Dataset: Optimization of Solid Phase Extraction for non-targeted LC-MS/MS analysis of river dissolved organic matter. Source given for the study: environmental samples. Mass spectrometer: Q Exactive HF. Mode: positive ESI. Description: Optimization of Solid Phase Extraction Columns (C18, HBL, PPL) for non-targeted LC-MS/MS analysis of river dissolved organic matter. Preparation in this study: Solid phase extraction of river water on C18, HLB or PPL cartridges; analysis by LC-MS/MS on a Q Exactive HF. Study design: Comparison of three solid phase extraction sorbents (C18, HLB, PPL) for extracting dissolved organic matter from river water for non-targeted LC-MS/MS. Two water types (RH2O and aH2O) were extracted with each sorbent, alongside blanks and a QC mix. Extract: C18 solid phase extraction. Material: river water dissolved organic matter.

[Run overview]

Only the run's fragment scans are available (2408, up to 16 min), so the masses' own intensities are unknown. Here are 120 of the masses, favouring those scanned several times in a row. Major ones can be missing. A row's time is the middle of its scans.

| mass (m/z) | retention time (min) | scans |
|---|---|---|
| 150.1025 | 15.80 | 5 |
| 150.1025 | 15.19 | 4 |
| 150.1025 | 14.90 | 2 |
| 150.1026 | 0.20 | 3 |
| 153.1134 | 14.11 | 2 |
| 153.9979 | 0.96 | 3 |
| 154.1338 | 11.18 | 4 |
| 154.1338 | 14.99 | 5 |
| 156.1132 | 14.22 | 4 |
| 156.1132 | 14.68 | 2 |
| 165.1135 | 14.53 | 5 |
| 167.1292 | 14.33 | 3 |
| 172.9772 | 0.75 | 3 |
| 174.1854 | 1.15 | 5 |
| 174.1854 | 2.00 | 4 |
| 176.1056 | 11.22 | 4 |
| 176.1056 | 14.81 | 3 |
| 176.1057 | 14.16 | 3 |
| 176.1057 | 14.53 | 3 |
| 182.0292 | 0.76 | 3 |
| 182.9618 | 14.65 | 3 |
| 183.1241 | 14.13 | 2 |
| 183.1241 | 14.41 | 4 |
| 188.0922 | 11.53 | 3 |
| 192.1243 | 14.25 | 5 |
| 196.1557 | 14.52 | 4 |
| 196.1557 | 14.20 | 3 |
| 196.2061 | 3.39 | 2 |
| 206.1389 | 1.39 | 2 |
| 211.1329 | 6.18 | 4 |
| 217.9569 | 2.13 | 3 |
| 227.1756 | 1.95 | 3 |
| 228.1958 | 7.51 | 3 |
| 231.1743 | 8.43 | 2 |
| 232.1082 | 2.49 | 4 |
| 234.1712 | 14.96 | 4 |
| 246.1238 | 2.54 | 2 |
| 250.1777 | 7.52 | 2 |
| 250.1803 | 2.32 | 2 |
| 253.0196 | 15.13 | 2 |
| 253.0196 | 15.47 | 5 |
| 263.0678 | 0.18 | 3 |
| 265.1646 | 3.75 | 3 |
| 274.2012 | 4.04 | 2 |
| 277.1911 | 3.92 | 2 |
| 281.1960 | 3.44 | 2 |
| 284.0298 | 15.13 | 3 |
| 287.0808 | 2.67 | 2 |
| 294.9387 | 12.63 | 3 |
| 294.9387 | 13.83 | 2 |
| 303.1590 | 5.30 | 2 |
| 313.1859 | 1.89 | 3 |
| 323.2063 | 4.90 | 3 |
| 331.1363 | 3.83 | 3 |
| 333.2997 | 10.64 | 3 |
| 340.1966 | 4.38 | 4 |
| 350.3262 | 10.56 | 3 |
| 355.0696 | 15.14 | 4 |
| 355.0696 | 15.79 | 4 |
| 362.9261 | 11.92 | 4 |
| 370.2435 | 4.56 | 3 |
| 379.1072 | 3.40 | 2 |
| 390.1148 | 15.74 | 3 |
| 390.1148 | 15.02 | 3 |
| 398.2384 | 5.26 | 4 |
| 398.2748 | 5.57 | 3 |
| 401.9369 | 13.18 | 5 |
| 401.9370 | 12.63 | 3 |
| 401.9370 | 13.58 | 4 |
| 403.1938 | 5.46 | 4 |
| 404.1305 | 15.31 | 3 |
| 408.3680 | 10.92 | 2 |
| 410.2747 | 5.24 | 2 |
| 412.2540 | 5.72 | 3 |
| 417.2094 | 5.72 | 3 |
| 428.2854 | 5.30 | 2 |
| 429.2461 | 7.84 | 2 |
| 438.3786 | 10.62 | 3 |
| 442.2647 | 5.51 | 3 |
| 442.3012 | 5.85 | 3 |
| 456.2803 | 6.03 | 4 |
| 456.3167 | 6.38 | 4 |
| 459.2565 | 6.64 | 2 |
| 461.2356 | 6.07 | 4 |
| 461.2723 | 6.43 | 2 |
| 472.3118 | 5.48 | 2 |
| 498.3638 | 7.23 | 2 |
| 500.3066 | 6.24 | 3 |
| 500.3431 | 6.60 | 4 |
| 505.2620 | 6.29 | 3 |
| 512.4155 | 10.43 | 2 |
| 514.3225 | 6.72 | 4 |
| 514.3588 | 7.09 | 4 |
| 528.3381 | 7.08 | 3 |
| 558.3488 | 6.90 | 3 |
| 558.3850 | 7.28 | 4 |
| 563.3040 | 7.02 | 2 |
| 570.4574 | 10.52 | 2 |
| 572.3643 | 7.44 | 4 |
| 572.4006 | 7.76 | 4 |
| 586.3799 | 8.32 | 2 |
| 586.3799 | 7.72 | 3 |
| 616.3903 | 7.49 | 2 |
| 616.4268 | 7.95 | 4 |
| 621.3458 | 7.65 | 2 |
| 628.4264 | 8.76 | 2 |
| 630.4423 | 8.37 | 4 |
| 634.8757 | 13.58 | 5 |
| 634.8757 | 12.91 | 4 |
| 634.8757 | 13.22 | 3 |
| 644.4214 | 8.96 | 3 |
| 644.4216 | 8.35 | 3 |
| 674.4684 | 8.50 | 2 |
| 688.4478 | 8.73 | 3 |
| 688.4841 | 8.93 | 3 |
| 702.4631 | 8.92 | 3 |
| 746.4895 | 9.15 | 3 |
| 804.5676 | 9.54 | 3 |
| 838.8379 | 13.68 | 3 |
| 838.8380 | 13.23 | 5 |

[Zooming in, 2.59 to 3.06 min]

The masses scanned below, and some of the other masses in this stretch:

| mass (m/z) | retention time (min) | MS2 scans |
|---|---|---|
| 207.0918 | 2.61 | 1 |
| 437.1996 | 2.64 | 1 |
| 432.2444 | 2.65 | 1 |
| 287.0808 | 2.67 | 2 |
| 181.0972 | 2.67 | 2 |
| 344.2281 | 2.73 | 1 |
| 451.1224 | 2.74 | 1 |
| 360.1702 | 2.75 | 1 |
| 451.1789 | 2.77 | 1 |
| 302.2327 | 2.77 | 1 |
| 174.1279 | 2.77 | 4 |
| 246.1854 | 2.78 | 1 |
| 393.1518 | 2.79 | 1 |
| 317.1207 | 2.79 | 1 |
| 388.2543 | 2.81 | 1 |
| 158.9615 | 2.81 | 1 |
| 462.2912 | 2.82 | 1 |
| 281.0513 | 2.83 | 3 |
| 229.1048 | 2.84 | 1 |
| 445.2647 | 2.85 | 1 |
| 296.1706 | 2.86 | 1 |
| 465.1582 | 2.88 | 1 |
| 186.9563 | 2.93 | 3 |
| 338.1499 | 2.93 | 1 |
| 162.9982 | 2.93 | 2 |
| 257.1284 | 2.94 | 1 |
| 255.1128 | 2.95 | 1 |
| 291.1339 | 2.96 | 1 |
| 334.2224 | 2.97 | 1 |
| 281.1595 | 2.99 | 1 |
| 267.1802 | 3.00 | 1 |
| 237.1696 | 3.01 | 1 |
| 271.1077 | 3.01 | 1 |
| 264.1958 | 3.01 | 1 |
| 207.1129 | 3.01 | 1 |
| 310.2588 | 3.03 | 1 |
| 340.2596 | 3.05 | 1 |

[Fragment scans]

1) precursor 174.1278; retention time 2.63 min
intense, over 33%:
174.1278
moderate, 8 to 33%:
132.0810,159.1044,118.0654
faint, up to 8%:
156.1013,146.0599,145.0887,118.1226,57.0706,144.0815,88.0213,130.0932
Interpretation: Tentatively 2,2,4-Trimethyl-1,2-dihydroquinoline, CC1=CC(C)(C)Nc2ccccc21 (C12H15N, [M+H]+).
Peak formulas, by exact mass: 57.0706: C4H9+ (C8H7N lost); 118.0654: C8H8N+ (C4H8 lost); 132.0810: C9H10N+ (C3H6 lost); 144.0815: C10H10N+ (C2H6 lost); 145.0887: C10H11N+•; 159.1044: C11H13N+•; 174.1278: precursor
Possible structures for C12H15N [M+H]+ (probability): 2,2,4-Trimethyl-1,2-dihydroquinoline, CC1=CC(C)(C)Nc2ccccc21: 0.58; 3-(2-methylpropyl)-1H-indole, CC(C)Cc1c[nH]c2ccccc12: 0.07; 3-butyl-1H-indole, CCCCc1c[nH]c2ccccc12: 0.04; something else: 0.31

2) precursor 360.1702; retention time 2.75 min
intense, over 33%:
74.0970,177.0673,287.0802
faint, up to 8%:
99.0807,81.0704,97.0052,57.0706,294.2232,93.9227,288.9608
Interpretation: Low-mass fragments fit 99.0807 C6H11O+, 81.0704 C6H9+. No formula scored well. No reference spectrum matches.

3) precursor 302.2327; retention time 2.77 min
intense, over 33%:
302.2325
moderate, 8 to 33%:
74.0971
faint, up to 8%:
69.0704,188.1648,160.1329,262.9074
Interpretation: Ion formula C16H32NO4+; adduct and structure open.
Peak formulas, by exact mass: 69.0704: C5H9+; 74.0971: C4H12N+; 160.1329: C8H18NO2+ (C8H14O2 lost); 188.1648: C10H22NO2+ (C6H10O2 lost); 302.2325: precursor

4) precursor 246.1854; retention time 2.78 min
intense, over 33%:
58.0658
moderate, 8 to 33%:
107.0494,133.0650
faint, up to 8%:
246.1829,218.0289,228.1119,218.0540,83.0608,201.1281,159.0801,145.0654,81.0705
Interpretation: [M+H-H2O]+ of C16H25NO2, probably Desvenlafaxine, CN(C)CC(c1ccc(O)cc1)C1(O)CCCCC1.
Peak formulas, by exact mass: 58.0658: C3H8N+ dimethyliminium; 107.0494: C7H7O+ (C9H17N lost); 133.0650: C9H9O+ (C7H15N lost); 246.1829: precursor
Possible structures (probability): Desvenlafaxine, CN(C)CC(c1ccc(O)cc1)C1(O)CCCCC1 as [M+H-H2O]+: 0.80; 4-[1-(cyclohexen-1-yl)-2-(dimethylamino)ethyl]phenol, CN(C)CC(C1=CCCCC1)c1ccc(O)cc1 as [M+H]+: 0.07; something else: 0.13

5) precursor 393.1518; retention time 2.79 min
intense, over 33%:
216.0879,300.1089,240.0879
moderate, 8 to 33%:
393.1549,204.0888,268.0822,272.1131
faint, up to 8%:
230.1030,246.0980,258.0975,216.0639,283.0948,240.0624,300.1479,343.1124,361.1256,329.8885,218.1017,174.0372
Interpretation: Tentatively COC(=O)NC(C(=O)OC)C(O)Cc1c(C)nc2n(C)c3nc[nH]c3c(=O)n12 (C16H20N6O6, [M+H]+). Likely class: Carboxylic acids and derivatives.
Peak formulas, by exact mass: 204.0888: C9H10N5O+ (C7H11NO5 lost); 258.0975: C11H16NO6+ (C5H5N5 lost); 268.0822: C12H14NO6+ (C4H7N5 lost); 272.1131: C12H18NO6+ (C4H3N5 lost); 300.1089: C14H14N5O3+ (C2H7NO3 lost); 393.1549: precursor
Possible structures for C16H20N6O6 [M+H]+ (probability): COC(=O)NC(C(=O)OC)C(O)Cc1c(C)nc2n(C)c3nc[nH]c3c(=O)n12: 0.66; COC(=O)NC(CC(O)c1c(C)nc2n(C)c3nc[nH]c3c(=O)n12)C(=O)OC (in silico): 0.03; something else: 0.31

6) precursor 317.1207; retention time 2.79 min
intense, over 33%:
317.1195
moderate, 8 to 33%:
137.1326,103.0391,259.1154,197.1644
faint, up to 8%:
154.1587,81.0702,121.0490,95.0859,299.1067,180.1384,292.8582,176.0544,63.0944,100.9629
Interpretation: Tentative composition C12H22NaO8+.
Peak formulas, by exact mass: 81.0702: C6H9+; 95.0859: C7H11+; 103.0391: C4H7O3+; 121.0490: C4H9O4+ (C8H13NaO4 lost); 137.1326: C10H17+ (C2H5NaO8 lost); 259.1154: C10H20NaO6+ (C2H2O2 lost); 317.1195: precursor

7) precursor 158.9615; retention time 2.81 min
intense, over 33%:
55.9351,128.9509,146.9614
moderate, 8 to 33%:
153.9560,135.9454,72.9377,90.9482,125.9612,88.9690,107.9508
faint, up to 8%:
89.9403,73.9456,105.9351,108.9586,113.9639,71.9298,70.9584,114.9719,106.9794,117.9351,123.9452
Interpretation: Likely salt cluster ion.

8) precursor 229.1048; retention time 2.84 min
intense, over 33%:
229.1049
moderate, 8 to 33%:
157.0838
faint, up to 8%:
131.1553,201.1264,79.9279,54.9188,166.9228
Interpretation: Tentative composition C9H18NaO5+. This scan alone may not settle the call.

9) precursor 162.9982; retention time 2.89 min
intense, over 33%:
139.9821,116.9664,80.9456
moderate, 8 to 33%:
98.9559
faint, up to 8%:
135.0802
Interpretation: Likely inorganic or metal-containing ion.

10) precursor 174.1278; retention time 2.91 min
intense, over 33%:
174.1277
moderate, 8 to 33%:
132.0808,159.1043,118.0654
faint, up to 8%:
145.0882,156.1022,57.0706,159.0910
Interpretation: Likely 2,2,4-Trimethyl-1,2-dihydroquinoline, CC1=CC(C)(C)Nc2ccccc21 or a close isomer (C12H15N, [M+H]+).
Peak formulas, by exact mass: 57.0706: C4H9+ (C8H7N lost); 118.0654: C8H8N+ (C4H8 lost); 132.0808: C9H10N+ (C3H6 lost); 145.0882: C10H11N+•; 159.1043: C11H13N+•; 174.1277: precursor
Possible structures for C12H15N [M+H]+ (probability): 2,2,4-Trimethyl-1,2-dihydroquinoline, CC1=CC(C)(C)Nc2ccccc21: 0.40; something else: 0.60

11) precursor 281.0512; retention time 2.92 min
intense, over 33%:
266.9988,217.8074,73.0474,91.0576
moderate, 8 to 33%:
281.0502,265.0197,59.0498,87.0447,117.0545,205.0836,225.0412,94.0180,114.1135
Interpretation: Likely siloxane background ion.

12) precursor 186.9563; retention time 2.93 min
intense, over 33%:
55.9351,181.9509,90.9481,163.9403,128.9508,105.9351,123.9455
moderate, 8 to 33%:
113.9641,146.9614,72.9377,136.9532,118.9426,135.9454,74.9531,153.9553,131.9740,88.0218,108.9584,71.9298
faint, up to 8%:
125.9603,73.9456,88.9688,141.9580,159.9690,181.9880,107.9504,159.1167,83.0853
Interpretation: Likely inorganic or metal-containing ion.

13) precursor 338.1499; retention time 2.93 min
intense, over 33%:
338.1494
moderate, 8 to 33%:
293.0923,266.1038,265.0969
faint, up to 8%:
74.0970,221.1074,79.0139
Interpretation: [M+H]+ of C19H19N3O3, probably Zolpidem carboxylic acid, Cc1ccc2nc(-c3ccc(C(=O)O)cc3)c(CC(=O)N(C)C)n2c1. Likely class: Azoles.
Peak formulas, by exact mass: 74.0970: C4H12N+; 221.1074: C15H13N2+ (C4H7NO3 lost); 265.0969: C16H13N2O2+ (*Cc1c(-c2ccc(C(=O)O)cc2)nc2ccc(C)cn12); 293.0923: C17H13N2O3+ (C2H7N lost); 338.1494: precursor
Possible structures for C19H19N3O3 [M+H]+ (probability): Zolpidem carboxylic acid, Cc1ccc2nc(-c3ccc(C(=O)O)cc3)c(CC(=O)N(C)C)n2c1: 0.84; Cc1ccc(-c2nc3ccc(C(=O)O)cn3c2CC(=O)N(C)C)cc1: 0.09; something else: 0.07

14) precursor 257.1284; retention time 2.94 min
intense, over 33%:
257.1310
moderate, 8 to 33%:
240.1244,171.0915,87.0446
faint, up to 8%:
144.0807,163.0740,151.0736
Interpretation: Low-mass fragments fit 171.0915 C11H11N2+, 144.0807 C10H10N+, 87.0446 C4H7O2+. No formula scored well. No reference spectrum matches.

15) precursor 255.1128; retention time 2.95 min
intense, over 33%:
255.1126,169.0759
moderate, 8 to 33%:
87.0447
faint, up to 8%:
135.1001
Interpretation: Likely formula C15H14N2O2 ([M+H]+, ion C15H15N2O2+).
Peak formulas, by exact mass: 87.0447: C4H7O2+ (C11H8N2 lost); 169.0759: C11H9N2+ (C4H6O2 lost); 255.1126: precursor

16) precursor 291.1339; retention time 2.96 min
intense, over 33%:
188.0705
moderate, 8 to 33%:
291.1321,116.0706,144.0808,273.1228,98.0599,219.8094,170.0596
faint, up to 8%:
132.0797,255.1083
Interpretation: Likely formula C15H18N2O4 ([M+H]+, ion C15H19N2O4+). Likely class: Indoles and derivatives.
Peak formulas, by exact mass: 98.0599: C5H8NO+ (C10H11NO3 lost); 116.0706: C5H10NO2+ (C10H9NO2 lost); 144.0808: C10H10N+ (C5H9NO4 lost); 170.0596: C11H8NO+ (C4H11NO3 lost); 188.0705: C11H10NO2+ (C4H9NO2 lost); 273.1228: C15H17N2O3+ (H2O lost); 291.1321: precursor

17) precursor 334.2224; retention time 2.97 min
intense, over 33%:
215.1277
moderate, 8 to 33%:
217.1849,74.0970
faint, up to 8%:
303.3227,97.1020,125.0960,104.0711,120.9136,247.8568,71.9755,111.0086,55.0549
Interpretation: Tentative formulas, best first: C16H32NO6+ 0.75. Assuming C16H32NO6+: fragments: 215.1277 C11H19O4+, 125.0960 C8H13O+, 104.0711 C4H10NO2+, 97.1020 C7H13+, 74.0970 C4H12N+. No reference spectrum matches.

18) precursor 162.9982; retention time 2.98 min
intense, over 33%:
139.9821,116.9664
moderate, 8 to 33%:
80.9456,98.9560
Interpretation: Likely inorganic or metal-containing ion.

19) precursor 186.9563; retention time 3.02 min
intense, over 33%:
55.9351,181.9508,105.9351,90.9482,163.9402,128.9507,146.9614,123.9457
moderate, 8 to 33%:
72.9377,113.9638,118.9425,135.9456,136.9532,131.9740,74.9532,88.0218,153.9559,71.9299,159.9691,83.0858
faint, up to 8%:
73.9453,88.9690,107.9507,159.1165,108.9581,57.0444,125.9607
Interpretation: Likely inorganic or metal-containing ion.

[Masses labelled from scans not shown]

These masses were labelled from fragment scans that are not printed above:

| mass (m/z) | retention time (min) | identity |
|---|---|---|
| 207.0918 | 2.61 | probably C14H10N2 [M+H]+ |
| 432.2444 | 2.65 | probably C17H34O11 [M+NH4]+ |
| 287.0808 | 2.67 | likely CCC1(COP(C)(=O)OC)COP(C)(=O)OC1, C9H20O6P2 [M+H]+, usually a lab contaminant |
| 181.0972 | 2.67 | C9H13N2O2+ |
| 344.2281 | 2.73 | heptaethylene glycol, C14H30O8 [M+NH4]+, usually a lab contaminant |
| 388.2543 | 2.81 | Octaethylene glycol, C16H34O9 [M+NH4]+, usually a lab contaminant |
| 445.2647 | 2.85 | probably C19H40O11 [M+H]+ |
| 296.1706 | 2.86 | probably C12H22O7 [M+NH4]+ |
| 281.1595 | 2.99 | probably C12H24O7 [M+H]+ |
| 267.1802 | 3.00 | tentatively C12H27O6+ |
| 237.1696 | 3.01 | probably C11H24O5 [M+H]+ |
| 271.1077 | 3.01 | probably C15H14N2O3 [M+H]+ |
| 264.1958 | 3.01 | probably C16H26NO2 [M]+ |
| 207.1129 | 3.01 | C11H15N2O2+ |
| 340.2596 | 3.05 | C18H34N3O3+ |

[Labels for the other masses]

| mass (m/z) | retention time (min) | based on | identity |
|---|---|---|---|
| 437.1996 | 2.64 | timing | probably [M+Na]+ of the molecule that gives 432.2444 (C17H34O11) |
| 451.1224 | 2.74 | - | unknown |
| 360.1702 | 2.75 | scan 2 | unknown |
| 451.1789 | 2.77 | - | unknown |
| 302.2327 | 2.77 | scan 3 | C16H32NO4+ |
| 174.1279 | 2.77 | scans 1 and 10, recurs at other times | likely 2,2,4-Trimethyl-1,2-dihydroquinoline or an isomer, C12H15N [M+H]+, usually a lab contaminant (perhaps background, or a peak's tail) |
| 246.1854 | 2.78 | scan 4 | likely Desvenlafaxine, C16H25NO2 [M+H-H2O]+ |
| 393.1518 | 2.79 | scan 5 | tentatively COC(=O)NC(C(=O)OC)C(O)Cc1c(C)nc2n(C)c3nc[nH]c3c(=O)n12, C16H20N6O6 [M+H]+ |
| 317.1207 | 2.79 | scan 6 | tentatively C12H22NaO8+ |
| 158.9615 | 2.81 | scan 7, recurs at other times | probably a salt cluster ion (perhaps background, or a peak's tail) |
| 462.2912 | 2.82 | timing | probably [M+NH4]+ of the molecule that gives 445.2647 (C19H40O11) |
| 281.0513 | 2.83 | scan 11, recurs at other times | probably a siloxane background ion (perhaps background, or a peak's tail) |
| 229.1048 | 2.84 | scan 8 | tentatively C9H18NaO5+ |
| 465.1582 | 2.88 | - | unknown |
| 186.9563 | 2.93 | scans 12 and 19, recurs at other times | probably an inorganic or metal-containing ion (perhaps background, or a peak's tail) |
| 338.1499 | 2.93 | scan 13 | likely Zolpidem carboxylic acid, C19H19N3O3 [M+H]+ |
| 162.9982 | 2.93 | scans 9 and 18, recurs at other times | probably an inorganic or metal-containing ion (perhaps background, or a peak's tail) |
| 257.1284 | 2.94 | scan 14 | unknown |
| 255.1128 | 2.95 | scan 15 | probably C15H14N2O2 [M+H]+ |
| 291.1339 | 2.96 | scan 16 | probably C15H18N2O4 [M+H]+ |
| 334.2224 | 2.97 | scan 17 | unknown |
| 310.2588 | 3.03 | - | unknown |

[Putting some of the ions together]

- At 2.65 min, 2 masses probably come from one molecule, C17H34O11: 432.2444 [M+NH4]+ and 437.1996 [M+Na]+.
- At 2.85 min, 2 masses probably come from one molecule, C19H40O11: 445.2647 [M+H]+ and 462.2912 [M+NH4]+.